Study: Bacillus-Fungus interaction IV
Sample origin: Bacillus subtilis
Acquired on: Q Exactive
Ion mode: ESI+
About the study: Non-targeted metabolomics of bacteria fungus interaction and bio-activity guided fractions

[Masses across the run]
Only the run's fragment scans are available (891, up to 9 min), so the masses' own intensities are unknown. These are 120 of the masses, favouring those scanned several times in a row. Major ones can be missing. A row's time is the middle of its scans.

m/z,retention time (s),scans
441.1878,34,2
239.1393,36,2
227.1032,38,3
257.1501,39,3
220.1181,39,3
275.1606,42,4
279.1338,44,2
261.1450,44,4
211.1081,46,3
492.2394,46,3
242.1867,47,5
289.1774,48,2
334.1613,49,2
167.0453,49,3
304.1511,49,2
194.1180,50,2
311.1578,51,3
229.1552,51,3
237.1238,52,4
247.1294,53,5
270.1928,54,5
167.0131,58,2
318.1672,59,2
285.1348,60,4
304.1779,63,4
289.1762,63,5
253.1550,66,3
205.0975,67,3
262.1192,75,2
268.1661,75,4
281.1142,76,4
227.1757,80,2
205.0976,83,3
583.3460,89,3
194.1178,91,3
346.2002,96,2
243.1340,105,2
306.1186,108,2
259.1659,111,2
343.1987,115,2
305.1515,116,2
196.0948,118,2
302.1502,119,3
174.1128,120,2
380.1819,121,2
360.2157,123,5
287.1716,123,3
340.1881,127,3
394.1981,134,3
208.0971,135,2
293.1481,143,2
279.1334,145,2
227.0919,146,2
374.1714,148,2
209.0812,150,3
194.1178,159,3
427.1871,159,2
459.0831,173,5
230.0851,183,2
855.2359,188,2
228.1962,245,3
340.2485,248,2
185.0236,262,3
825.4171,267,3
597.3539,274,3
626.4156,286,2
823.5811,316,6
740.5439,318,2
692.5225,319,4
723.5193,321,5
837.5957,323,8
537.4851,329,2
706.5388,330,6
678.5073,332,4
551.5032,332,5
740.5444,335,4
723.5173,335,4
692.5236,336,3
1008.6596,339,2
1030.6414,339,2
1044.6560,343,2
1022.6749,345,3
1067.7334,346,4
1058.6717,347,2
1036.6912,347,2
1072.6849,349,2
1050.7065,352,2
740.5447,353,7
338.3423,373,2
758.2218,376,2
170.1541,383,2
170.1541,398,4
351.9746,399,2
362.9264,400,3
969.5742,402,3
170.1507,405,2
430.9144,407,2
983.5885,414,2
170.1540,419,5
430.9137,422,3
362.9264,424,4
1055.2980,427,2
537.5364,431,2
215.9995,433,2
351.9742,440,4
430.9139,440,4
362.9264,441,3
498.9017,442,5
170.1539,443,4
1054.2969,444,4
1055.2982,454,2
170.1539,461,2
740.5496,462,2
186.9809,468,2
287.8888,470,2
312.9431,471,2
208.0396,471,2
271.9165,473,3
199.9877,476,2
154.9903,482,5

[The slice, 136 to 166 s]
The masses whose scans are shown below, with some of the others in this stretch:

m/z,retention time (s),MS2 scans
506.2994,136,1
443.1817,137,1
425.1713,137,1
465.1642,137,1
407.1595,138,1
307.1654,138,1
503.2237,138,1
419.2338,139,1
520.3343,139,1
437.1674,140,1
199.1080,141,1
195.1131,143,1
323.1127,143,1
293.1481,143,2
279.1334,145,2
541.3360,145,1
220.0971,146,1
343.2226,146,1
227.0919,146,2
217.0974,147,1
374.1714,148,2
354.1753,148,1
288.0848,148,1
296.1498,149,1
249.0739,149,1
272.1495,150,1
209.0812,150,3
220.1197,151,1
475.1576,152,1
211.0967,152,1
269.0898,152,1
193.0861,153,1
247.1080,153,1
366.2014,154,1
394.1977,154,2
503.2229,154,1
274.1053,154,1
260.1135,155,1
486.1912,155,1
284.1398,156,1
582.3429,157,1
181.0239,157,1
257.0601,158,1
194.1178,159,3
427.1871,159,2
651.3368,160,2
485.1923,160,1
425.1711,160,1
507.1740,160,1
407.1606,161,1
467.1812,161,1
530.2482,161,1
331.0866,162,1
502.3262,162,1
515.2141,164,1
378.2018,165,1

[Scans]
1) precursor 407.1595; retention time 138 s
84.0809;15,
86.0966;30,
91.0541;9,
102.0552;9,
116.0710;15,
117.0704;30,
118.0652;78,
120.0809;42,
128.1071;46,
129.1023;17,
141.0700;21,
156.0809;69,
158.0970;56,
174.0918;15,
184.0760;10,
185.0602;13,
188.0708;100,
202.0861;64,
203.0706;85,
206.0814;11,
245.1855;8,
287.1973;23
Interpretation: Ion formula probably C23H23N2O5+. This ion alone may not settle the call.
Peak formulas, by exact mass:
- m/z 206.0814 C11H12NO3+
- m/z 203.0706 C12H11O3+
- m/z 202.0861 C12H12NO2+
- m/z 188.0708 C11H10NO2+
- m/z 185.0602 C12H9O2+
- m/z 184.0760 C12H10NO+
- m/z 174.0918 C11H12NO+
- m/z 158.0970 C11H12N+
- m/z 156.0809 C11H10N+
- m/z 141.0700 C11H9+
- m/z 129.1023 C6H13N2O+
- m/z 128.1071 C7H14NO+
- m/z 120.0809 C8H10N+
- m/z 118.0652 C8H8N+
- m/z 117.0704 C9H9+
- m/z 116.0710 C5H10NO2+
- m/z 102.0552 C4H8NO2+
- m/z 91.0541 C7H7+
- m/z 86.0966 C5H12N+
- m/z 84.0809 C5H10N+

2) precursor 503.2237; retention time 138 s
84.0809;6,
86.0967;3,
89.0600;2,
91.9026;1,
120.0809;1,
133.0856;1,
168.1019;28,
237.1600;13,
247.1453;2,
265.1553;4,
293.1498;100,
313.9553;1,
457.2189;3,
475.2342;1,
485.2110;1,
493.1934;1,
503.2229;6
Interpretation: Formula candidates: C22H35N2O11+ 0.90. If right, neutral C22H34N2O11, [M+H]+. Under C22H35N2O11+: assigned ions: 293.1498 C15H21N2O4+, 265.1553 C14H21N2O3+, 237.1600 C13H21N2O2+, 168.1019 C9H14NO2+, 84.0809 C5H10N+. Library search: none.

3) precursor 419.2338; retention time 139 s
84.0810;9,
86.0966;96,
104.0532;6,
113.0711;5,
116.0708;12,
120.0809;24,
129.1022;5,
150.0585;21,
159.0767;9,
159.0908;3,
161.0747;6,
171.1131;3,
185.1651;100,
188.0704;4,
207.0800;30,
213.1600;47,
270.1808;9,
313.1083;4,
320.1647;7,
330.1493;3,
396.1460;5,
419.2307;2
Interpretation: Likely formula C18H34N4O5S ([M+H]+, ion C18H35N4O5S+).
Peak formulas, by exact mass:
- m/z 419.2307 C18H35N4O5S+ (precursor)
- m/z 320.1647 C13H26N3O4S+
- m/z 270.1808 C13H24N3O3+
- m/z 213.1600 C11H21N2O2+
- m/z 188.0704 C11H10NO2+
- m/z 185.1651 C10H21N2O+
- m/z 161.0747 C6H13N2OS+
- m/z 159.0767 C6H11N2O3+
- m/z 150.0585 C5H12NO2S+
- m/z 129.1022 C6H13N2O+
- m/z 120.0809 C8H10N+
- m/z 116.0708 C5H10NO2+
- m/z 113.0711 C5H9N2O+
- m/z 104.0532 C4H10NS+
- m/z 86.0966 C5H12N+
- m/z 84.0810 C5H10N+

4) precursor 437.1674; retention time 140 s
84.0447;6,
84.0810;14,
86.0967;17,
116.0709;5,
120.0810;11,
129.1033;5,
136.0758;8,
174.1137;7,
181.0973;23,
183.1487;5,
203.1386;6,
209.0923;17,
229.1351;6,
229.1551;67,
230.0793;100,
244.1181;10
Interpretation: Formula candidates: C19H25N4O8+ 0.62. If right, neutral C19H24N4O8, [M+H]+. Under C19H25N4O8+: assigned ions: 244.1181 C11H18NO5+, 229.1551 C11H21N2O3+, 209.0923 C10H13N2O3+, 203.1386 C9H19N2O3+, 183.1487 C10H19N2O+, 181.0973 C9H13N2O2+, 136.0758 C8H10NO+, 129.1033 C6H13N2O+, 120.0810 C8H10N+, 116.0709 C5H10NO2+, 86.0967 C5H12N+, 84.0810 C5H10N+, 84.0447 C4H6NO+. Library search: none.

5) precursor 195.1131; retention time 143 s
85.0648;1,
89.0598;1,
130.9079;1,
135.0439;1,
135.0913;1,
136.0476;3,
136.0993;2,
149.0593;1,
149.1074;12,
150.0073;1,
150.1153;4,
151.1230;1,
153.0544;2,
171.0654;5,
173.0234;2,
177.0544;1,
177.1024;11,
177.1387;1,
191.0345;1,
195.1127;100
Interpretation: Likely formula C10H14N2O2 ([M+H]+, ion C10H15N2O2+).
Structure candidates for C10H14N2O2 [M+H]+, most likely first:
- Cc1nc(C)c(CCC(=O)O)nc1C (in silico), p=0.14
- other, p=0.86
Peak formulas, by exact mass:
- m/z 195.1127 C10H15N2O2+ (precursor)
- m/z 177.1024 C10H13N2O+
- m/z 151.1230 C9H15N2+
- m/z 150.1153 C9H14N2+•
- m/z 149.1074 C9H13N2+
- m/z 149.0593 C9H9O2+
- m/z 136.0993 C8H12N2+•
- m/z 135.0913 C8H11N2+
- m/z 135.0439 C8H7O2+
- m/z 85.0648 C5H9O+

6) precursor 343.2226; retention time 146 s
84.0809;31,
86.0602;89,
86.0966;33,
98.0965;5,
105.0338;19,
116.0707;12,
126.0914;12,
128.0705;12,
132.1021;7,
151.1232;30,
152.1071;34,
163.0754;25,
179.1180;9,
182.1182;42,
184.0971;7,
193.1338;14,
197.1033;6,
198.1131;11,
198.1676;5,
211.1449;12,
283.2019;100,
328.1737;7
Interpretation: Likely formula C17H30N2O5 ([M+H]+, ion C17H31N2O5+).
Peak formulas, by exact mass:
- m/z 283.2019 C15H27N2O3+
- m/z 211.1449 C11H19N2O2+
- m/z 198.1131 C10H16NO3+
- m/z 193.1338 C11H17N2O+
- m/z 184.0971 C9H14NO3+
- m/z 182.1182 C10H16NO2+
- m/z 179.1180 C10H15N2O+
- m/z 163.0754 C10H11O2+
- m/z 152.1071 C9H14NO+
- m/z 151.1232 C9H15N2+
- m/z 132.1021 C6H14NO2+
- m/z 128.0705 C6H10NO2+
- m/z 126.0914 C7H12NO+
- m/z 116.0707 C5H10NO2+
- m/z 105.0338 C7H5O+
- m/z 98.0965 C6H12N+
- m/z 86.0966 C5H12N+
- m/z 86.0602 C4H8NO+
- m/z 84.0809 C5H10N+

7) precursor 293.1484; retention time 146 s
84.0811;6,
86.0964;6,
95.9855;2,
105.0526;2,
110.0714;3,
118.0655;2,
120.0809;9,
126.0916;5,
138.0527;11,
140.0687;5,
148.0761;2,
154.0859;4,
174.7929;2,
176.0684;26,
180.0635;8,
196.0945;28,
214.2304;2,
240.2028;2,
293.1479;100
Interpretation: Likely formula C13H22N2O4 ([M+Na]+, ion C13H22N2NaO4+). A better scan would help confirm this.
Peak formulas, by exact mass:
- m/z 293.1479 C13H22N2NaO4+ (precursor)
- m/z 196.0945 C8H15NNaO3+
- m/z 180.0635 C7H11NNaO3+
- m/z 176.0684 C8H11NNaO2+
- m/z 154.0859 C8H12NO2+
- m/z 148.0761 C9H10NO+
- m/z 140.0687 C5H11NNaO2+
- m/z 138.0527 C5H9NNaO2+
- m/z 126.0916 C7H12NO+
- m/z 120.0809 C8H10N+
- m/z 118.0655 C8H8N+
- m/z 86.0964 C5H12N+
- m/z 84.0811 C5H10N+

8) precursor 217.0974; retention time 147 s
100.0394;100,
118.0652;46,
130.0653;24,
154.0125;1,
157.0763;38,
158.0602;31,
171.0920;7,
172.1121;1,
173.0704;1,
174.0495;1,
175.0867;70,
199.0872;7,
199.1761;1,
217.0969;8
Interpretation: Likely N-Acetyl-beta-oxotryptamine, CC(=O)NCC(=O)c1c[nH]c2ccccc12 (C12H12N2O2, [M+H]+). Likely class: Indoles and derivatives.
Structure candidates for C12H12N2O2 [M+H]+, most likely first:
- N-Acetyl-beta-oxotryptamine, CC(=O)NCC(=O)c1c[nH]c2ccccc12, p=0.71
- N-[(1S)-1-(1H-indol-3-yl)-2-oxoethyl]acetamide, CC(=O)NC(C=O)c1c[nH]c2ccccc12, p=0.04
- other, p=0.25
Peak formulas, by exact mass:
- m/z 217.0969 C12H13N2O2+ (precursor)
- m/z 199.0872 C12H11N2O+
- m/z 175.0867 C10H11N2O+
- m/z 171.0920 C11H11N2+
- m/z 158.0602 C10H8NO+ (*CC(=O)c1c[nH]c2ccccc12)
- m/z 157.0763 C10H9N2+
- m/z 130.0653 C9H8N+ indolylmethyl (quinolinium)
- m/z 118.0652 C8H8N+ (*c1c[nH]c2ccccc12)
- m/z 100.0394 C4H6NO2+ (*C(=O)CNC(C)=O)

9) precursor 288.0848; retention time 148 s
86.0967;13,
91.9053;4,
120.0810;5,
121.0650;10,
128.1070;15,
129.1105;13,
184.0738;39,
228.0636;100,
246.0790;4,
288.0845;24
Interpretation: Mass differences fit C2H4O2 to 228.0636. Fragments with one fitting formula: 128.1070 C7H14NO+, 121.0650 C8H9O+, 86.0967 C5H12N+. Formula candidates: C8H19NO8P+ 0.50. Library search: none.

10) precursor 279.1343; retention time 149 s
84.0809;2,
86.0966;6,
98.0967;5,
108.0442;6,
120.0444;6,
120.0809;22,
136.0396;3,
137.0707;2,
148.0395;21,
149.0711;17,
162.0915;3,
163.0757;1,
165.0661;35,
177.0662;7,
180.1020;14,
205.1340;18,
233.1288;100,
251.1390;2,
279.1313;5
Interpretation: Composition C14H19N2O4+; not identified further.
Peak formulas, by exact mass:
- m/z 279.1313 C14H19N2O4+ (precursor)
- m/z 233.1288 C13H17N2O2+
- m/z 205.1340 C12H17N2O+
- m/z 180.1020 C10H14NO2+
- m/z 177.0662 C9H9N2O2+
- m/z 165.0661 C8H9N2O2+
- m/z 149.0711 C8H9N2O+
- m/z 148.0395 C8H6NO2+
- m/z 120.0809 C8H10N+
- m/z 120.0444 C7H6NO+
- m/z 108.0442 C6H6NO+
- m/z 98.0967 C6H12N+
- m/z 86.0966 C5H12N+

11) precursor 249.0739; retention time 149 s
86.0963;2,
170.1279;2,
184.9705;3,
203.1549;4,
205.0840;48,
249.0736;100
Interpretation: Ion formula probably C11H14NaO5+.
Peak formulas, by exact mass:
- m/z 249.0736 C11H14NaO5+ (precursor)
- m/z 205.0840 C10H14NaO3+

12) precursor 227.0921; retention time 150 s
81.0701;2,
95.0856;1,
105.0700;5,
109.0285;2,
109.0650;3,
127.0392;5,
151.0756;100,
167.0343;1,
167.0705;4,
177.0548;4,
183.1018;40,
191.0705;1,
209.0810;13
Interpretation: Likely formula C11H14O5 ([M+H]+, ion C11H15O5+).
Structure candidates for C11H14O5 [M+H]+, most likely first:
- COC1=CC(=O)OC2(C)OCC(C)C(O)=C12, p=0.18
- Sarracenin, COC(=O)C1=COC2OC3CC1C2C(C)O3, p=0.11
- COC(=O)C1=COC2OC3OC(C)CC2C13, p=0.06
- COC(=O)C1=COC(C)C2COC(=O)CC12, p=0.03
- other, p=0.62
Peak formulas, by exact mass:
- m/z 209.0810 C11H13O4+
- m/z 183.1018 C10H15O3+
- m/z 177.0548 C10H9O3+
- m/z 167.0705 C9H11O3+
- m/z 151.0756 C9H11O2+
- m/z 127.0392 C6H7O3+
- m/z 105.0700 C8H9+

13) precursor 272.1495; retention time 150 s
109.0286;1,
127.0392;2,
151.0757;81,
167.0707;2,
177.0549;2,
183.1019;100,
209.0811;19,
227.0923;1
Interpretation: Composition C13H22NO5+; not identified further.
Peak formulas, by exact mass:
- m/z 209.0811 C11H13O4+
- m/z 183.1019 C10H15O3+
- m/z 151.0757 C9H11O2+

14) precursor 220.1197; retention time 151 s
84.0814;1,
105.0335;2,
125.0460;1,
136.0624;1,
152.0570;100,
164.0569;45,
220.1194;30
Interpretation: Composition C10H14N5O+; not identified further.
Peak formulas, by exact mass:
- m/z 220.1194 C10H14N5O+ (precursor)
- m/z 164.0569 C6H6N5O+
- m/z 152.0570 C5H6N5O+

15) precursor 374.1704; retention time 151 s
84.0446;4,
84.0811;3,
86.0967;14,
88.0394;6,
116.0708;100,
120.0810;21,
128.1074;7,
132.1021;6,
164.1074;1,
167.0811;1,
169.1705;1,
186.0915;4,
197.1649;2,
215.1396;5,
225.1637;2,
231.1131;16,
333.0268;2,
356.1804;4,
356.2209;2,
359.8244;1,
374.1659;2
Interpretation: Tentatively O=C1CCC(C(=O)NC(Cc2ccccc2)C(=O)N2CCCC2C(=O)O)N1 or a related isomer (C19H23N3O5, [M+H]+). A better scan would help confirm this.
Peak formulas, by exact mass:
- m/z 231.1131 C13H15N2O2+
- m/z 215.1396 C10H19N2O3+
- m/z 186.0915 C12H12NO+
- m/z 132.1021 C6H14NO2+
- m/z 128.1074 C7H14NO+
- m/z 120.0810 C8H10N+
- m/z 116.0708 C5H10NO2+
- m/z 88.0394 C3H6NO2+
- m/z 86.0967 C5H12N+

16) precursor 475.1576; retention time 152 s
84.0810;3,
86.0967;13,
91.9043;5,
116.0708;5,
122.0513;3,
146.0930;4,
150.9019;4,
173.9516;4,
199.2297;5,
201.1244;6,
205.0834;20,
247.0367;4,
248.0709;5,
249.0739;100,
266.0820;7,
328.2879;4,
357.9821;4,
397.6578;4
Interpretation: Fragments with one fitting formula: 116.0708 C5H10NO2+, 86.0967 C5H12N+. Formula candidates: C20H31N2O7S2+ 0.10. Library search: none.

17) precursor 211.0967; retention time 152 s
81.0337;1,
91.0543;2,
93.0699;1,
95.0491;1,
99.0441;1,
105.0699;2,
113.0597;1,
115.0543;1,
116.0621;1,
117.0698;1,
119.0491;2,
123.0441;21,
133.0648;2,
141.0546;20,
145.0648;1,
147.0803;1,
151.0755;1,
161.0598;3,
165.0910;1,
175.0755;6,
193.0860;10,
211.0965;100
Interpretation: Composition C11H15O4+; not identified further.
Peak formulas, by exact mass:
- m/z 211.0965 C11H15O4+ (precursor)
- m/z 193.0860 C11H13O3+
- m/z 175.0755 C11H11O2+
- m/z 161.0598 C10H9O2+
- m/z 151.0755 C9H11O2+
- m/z 141.0546 C7H9O3+
- m/z 133.0648 C9H9O+
- m/z 123.0441 C7H7O2+
- m/z 119.0491 C8H7O+
- m/z 113.0597 C6H9O2+
- m/z 105.0699 C8H9+
- m/z 95.0491 C6H7O+
- m/z 93.0699 C7H9+
- m/z 91.0543 C7H7+

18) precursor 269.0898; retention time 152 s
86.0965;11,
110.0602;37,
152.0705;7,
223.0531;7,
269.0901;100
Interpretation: Ion formula probably C13H14N2NaO3+.
Structure candidates for C13H14N2O3 [M+Na]+, most likely first:
- Antineoplaston A10, O=C1CCC(NC(=O)Cc2ccccc2)C(=O)N1, p=0.36
- other, p=0.64
Peak formulas, by exact mass:
- m/z 269.0901 C13H14N2NaO3+ (precursor)
- m/z 152.0705 C8H10NO2+
- m/z 110.0602 C6H8NO+

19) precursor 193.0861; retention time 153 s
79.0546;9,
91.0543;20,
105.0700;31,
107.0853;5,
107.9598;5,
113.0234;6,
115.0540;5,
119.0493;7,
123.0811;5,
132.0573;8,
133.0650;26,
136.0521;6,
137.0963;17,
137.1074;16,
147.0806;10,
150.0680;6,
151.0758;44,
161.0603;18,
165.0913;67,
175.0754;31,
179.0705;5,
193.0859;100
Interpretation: Composition C11H13O3+; not identified further.
Peak formulas, by exact mass:
- m/z 193.0859 C11H13O3+ (precursor)
- m/z 179.0705 C10H11O3+
- m/z 175.0754 C11H11O2+
- m/z 165.0913 C10H13O2+
- m/z 161.0603 C10H9O2+
- m/z 151.0758 C9H11O2+
- m/z 147.0806 C10H11O+
- m/z 137.0963 C9H13O+
- m/z 133.0650 C9H9O+
- m/z 132.0573 C9H8O+•
- m/z 123.0811 C8H11O+
- m/z 119.0493 C8H7O+
- m/z 115.0540 C9H7+
- m/z 113.0234 C5H5O3+
- m/z 107.0853 C8H11+
- m/z 105.0700 C8H9+
- m/z 91.0543 C7H7+
- m/z 79.0546 C6H7+

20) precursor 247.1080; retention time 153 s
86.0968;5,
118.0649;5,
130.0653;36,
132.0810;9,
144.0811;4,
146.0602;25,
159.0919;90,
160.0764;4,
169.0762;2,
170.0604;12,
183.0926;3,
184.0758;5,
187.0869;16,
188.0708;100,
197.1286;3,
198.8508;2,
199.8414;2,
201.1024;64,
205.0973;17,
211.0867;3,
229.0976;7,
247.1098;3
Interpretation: Putatively N-Acetyltryptophan (C13H14N2O3, [M+H]+): CC(=O)NC(Cc1c[nH]c2ccccc12)C(=O)O. Belongs to Organic acids and derivatives / Carboxylic acids and derivatives.
Peak formulas, by exact mass:
- m/z 247.1098 C13H15N2O3+ (precursor)
- m/z 229.0976 C13H13N2O2+
- m/z 211.0867 C13H11N2O+
- m/z 205.0973 C11H13N2O2+
- m/z 201.1024 C12H13N2O+
- m/z 188.0708 C11H10NO2+ (*C(Cc1c[nH]c2ccccc12)C(=O)O)
- m/z 187.0869 C11H11N2O+
- m/z 184.0758 C12H10NO+
- m/z 183.0926 C12H11N2+
- m/z 170.0604 C11H8NO+
- m/z 169.0762 C11H9N2+
- m/z 160.0764 C10H10NO+
- m/z 159.0919 C10H11N2+ tryptophan immonium
- m/z 146.0602 C9H8NO+
- m/z 144.0811 C10H10N+
- m/z 132.0810 C9H10N+ (*Cc1c[nH]c2ccccc12)
- m/z 130.0653 C9H8N+ indolylmethyl (quinolinium)
- m/z 118.0649 C8H8N+ (*c1c[nH]c2ccccc12)

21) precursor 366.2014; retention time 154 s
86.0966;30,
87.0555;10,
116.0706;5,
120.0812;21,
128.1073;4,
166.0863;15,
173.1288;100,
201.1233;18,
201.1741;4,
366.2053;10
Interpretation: Tentatively Ser-Leu-Phe, CC(C)CC(NC(=O)C(N)CO)C(=O)NC(Cc1ccccc1)C(=O)O or a related isomer (C18H27N3O5, [M+H]+). Likely class: Polypeptides.
Structure candidates for C18H27N3O5 [M+H]+, most likely first:
- Ser-Leu-Phe, CC(C)CC(NC(=O)C(N)CO)C(=O)NC(Cc1ccccc1)C(=O)O, p=0.26
- Ser-Ile-Phe, CCC(C)C(NC(=O)C(N)CO)C(=O)NC(Cc1ccccc1)C(=O)O, p=0.07
- other, p=0.67
Peak formulas, by exact mass:
- m/z 366.2053 C18H28N3O5+ (precursor)
- m/z 201.1233 C9H17N2O3+
- m/z 173.1288 C8H17N2O2+
- m/z 166.0863 C9H12NO2+
- m/z 120.0812 C8H10N+
- m/z 116.0706 C5H10NO2+
- m/z 87.0555 C3H7N2O+
- m/z 86.0966 C5H12N+

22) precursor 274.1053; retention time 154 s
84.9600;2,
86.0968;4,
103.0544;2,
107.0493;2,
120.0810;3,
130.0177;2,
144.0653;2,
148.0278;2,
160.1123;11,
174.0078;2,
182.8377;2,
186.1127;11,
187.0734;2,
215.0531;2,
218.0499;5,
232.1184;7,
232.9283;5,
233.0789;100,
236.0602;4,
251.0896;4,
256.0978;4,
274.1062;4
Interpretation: Fragments with one fitting formula: 160.1123 C11H14N+. Formula candidates: C8H21NO7P+ 0.22. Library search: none.

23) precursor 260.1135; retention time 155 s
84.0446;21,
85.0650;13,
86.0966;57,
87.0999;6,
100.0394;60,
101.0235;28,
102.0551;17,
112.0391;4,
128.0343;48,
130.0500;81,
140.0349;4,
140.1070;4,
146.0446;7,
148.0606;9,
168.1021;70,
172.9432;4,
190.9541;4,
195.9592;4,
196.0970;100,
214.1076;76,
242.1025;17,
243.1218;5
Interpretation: Likely formula C11H17NO6 ([M+H]+, ion C11H18NO6+). Likely class: Carboxylic acids and derivatives.
Structure candidates for C11H17NO6 [M+H]+, most likely first:
- CC(C)CC(NC(=O)C(=O)CCC(=O)O)C(=O)O (in silico), p=0.07
- CCC(C)C(NC(=O)C(=O)CCC(=O)O)C(=O)O (in silico), p=0.04
- other, p=0.89
Peak formulas, by exact mass:
- m/z 242.1025 C11H16NO5+
- m/z 214.1076 C10H16NO4+
- m/z 196.0970 C10H14NO3+
- m/z 168.1021 C9H14NO2+
- m/z 148.0606 C5H10NO4+
- m/z 146.0446 C5H8NO4+
- m/z 140.1070 C8H14NO+
- m/z 140.0349 C6H6NO3+
- m/z 130.0500 C5H8NO3+
- m/z 128.0343 C5H6NO3+
- m/z 112.0391 C5H6NO2+
- m/z 102.0551 C4H8NO2+
- m/z 101.0235 C4H5O3+
- m/z 100.0394 C4H6NO2+
- m/z 86.0966 C5H12N+
- m/z 85.0650 C5H9O+
- m/z 84.0446 C4H6NO+

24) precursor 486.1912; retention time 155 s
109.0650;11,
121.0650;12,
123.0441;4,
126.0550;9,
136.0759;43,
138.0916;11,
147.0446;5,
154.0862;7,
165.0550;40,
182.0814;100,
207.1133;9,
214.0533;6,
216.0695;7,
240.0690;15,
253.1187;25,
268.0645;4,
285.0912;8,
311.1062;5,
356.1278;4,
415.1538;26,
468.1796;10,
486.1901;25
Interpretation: Ion formula probably C21H32N3O8S+.
Peak formulas, by exact mass:
- m/z 486.1901 C21H32N3O8S+ (precursor)
- m/z 468.1796 C21H30N3O7S+
- m/z 415.1538 C18H27N2O7S+
- m/z 356.1278 C15H22N3O5S+
- m/z 311.1062 C14H19N2O4S+
- m/z 285.0912 C12H17N2O4S+
- m/z 268.0645 C12H14NO4S+
- m/z 253.1187 C12H17N2O4+
- m/z 240.0690 C11H14NO3S+
- m/z 216.0695 C9H14NO3S+
- m/z 214.0533 C9H12NO3S+
- m/z 207.1133 C11H15N2O2+
- m/z 182.0814 C9H12NO3+
- m/z 165.0550 C9H9O3+
- m/z 154.0862 C8H12NO2+
- m/z 147.0446 C9H7O2+
- m/z 138.0916 C8H12NO+
- m/z 136.0759 C8H10NO+
- m/z 126.0550 C6H8NO2+
- m/z 123.0441 C7H7O2+
- m/z 121.0650 C8H9O+
- m/z 109.0650 C7H9O+

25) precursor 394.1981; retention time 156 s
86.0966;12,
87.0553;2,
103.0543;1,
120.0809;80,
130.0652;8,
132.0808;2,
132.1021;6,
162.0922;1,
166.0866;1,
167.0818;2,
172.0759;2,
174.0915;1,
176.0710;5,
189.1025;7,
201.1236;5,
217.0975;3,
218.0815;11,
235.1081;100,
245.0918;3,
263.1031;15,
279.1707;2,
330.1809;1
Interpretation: Likely formula C19H27N3O6 ([M+H]+, ion C19H28N3O6+). Likely class: Polypeptides.
Peak formulas, by exact mass:
- m/z 263.1031 C13H15N2O4+
- m/z 235.1081 C12H15N2O3+
- m/z 218.0815 C12H12NO3+
- m/z 201.1236 C9H17N2O3+
- m/z 189.1025 C11H13N2O+
- m/z 176.0710 C10H10NO2+
- m/z 132.1021 C6H14NO2+
- m/z 130.0652 C9H8N+
- m/z 120.0809 C8H10N+
- m/z 86.0966 C5H12N+

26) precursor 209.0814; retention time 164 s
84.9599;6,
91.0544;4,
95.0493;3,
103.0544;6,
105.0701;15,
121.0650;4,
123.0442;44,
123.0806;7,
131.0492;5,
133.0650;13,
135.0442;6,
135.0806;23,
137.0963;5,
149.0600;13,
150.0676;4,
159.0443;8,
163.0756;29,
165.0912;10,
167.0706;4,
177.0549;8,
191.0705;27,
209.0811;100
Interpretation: Composition C11H13O4+; not identified further.
Peak formulas, by exact mass:
- m/z 209.0811 C11H13O4+ (precursor)
- m/z 191.0705 C11H11O3+
- m/z 177.0549 C10H9O3+
- m/z 167.0706 C9H11O3+
- m/z 165.0912 C10H13O2+
- m/z 163.0756 C10H11O2+
- m/z 159.0443 C10H7O2+
- m/z 149.0600 C9H9O2+
- m/z 137.0963 C9H13O+
- m/z 135.0806 C9H11O+
- m/z 135.0442 C8H7O2+
- m/z 133.0650 C9H9O+
- m/z 131.0492 C9H7O+
- m/z 123.0806 C8H11O+
- m/z 123.0442 C7H7O2+
- m/z 121.0650 C8H9O+
- m/z 105.0701 C8H9+
- m/z 103.0544 C8H7+
- m/z 95.0493 C6H7O+
- m/z 91.0544 C7H7+

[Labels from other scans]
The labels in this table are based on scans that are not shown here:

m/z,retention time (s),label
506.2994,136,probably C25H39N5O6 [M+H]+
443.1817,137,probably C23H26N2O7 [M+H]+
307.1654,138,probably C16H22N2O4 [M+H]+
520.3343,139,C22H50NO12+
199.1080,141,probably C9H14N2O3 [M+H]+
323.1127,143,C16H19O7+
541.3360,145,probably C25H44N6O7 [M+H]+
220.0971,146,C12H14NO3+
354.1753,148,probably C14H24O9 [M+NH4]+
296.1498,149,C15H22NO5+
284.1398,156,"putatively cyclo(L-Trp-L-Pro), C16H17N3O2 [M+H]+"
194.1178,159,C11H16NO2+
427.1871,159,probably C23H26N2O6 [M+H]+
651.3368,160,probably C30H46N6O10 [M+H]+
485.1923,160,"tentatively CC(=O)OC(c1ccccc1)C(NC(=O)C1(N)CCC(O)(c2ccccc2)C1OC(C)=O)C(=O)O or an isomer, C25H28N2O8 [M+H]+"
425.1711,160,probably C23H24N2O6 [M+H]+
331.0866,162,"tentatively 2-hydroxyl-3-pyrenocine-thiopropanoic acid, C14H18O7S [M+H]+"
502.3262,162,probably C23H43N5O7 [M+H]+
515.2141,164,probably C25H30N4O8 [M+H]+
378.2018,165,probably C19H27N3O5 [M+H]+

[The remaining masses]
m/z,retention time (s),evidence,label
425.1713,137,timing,probably [M+H-H2O]+ of the molecule that gives 443.1817 (C23H26N2O7)
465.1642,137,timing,probably [M+Na]+ of the molecule that gives 443.1817 (C23H26N2O7)
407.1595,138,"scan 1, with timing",probably [M+H-2H2O]+ of the molecule that gives 443.1817 (C23H26N2O7)
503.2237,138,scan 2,unlabelled
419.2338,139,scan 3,probably C18H34N4O5S [M+H]+
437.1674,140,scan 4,unlabelled
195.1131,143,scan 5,probably C10H14N2O2 [M+H]+
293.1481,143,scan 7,probably C13H22N2O4 [M+Na]+
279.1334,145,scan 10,C14H19N2O4+
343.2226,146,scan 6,probably C17H30N2O5 [M+H]+
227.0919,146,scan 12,probably C11H14O5 [M+H]+
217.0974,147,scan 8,"likely N-Acetyl-beta-oxotryptamine, C12H12N2O2 [M+H]+"
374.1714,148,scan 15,"tentatively O=C1CCC(C(=O)NC(Cc2ccccc2)C(=O)N2CCCC2C(=O)O)N1 or an isomer, C19H23N3O5 [M+H]+"
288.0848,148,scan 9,unlabelled
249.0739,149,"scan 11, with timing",probably [M+Na]+ of the molecule that gives 227.0919 (C11H14O5)
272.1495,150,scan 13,C13H22NO5+
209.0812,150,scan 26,C11H13O4+
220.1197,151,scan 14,C10H14N5O+
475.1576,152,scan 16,unlabelled
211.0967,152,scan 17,C11H15O4+
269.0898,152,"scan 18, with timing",probably [M+Na]+ of the molecule that gives 247.1080 (putatively N-Acetyltryptophan)
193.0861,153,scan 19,C11H13O3+
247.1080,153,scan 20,"putatively N-Acetyltryptophan, C13H14N2O3 [M+H]+"
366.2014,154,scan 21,"tentatively Ser-Leu-Phe or an isomer, C18H27N3O5 [M+H]+"
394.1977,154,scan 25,probably C19H27N3O6 [M+H]+
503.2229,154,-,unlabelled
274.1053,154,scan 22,unlabelled
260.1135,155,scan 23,probably C11H17NO6 [M+H]+
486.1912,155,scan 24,tentatively C21H32N3O8S+
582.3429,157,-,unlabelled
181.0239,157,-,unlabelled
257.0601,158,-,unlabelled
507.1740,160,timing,probably [M+Na]+ of the molecule that gives 485.1923 (C25H28N2O8)
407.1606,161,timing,probably [M+H-H2O]+ of the molecule that gives 425.1711 (C23H24N2O6)
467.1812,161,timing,probably [M+H-H2O]+ of the molecule that gives 485.1923 (C25H28N2O8)
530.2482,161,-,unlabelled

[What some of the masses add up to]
- At 137 s, 4 masses probably come from one molecule, C23H26N2O7: 443.1817 [M+H]+, 465.1642 [M+Na]+, 425.1713 [M+H-H2O]+ and 407.1595 [M+H-2H2O]+.
- At 146 s, 2 masses probably come from one molecule, C11H14O5: 227.0919 [M+H]+ and 249.0739 [M+Na]+.
- At 153 s, 2 masses probably come from one molecule, putatively N-Acetyltryptophan (C13H14N2O3): 247.1080 [M+H]+ and 269.0898 [M+Na]+.
- At 160 s, 3 masses probably come from one molecule, tentatively CC(=O)OC(c1ccccc1)C(NC(=O)C1(N)CCC(O)(c2ccccc2)C1OC(C)=O)C(=O)O or an isomer (C25H28N2O8): 485.1923 [M+H]+, 507.1740 [M+Na]+ and 467.1812 [M+H-H2O]+.
- At 160 s, 2 masses probably come from one molecule, C23H24N2O6: 425.1711 [M+H]+ and 407.1606 [M+H-H2O]+.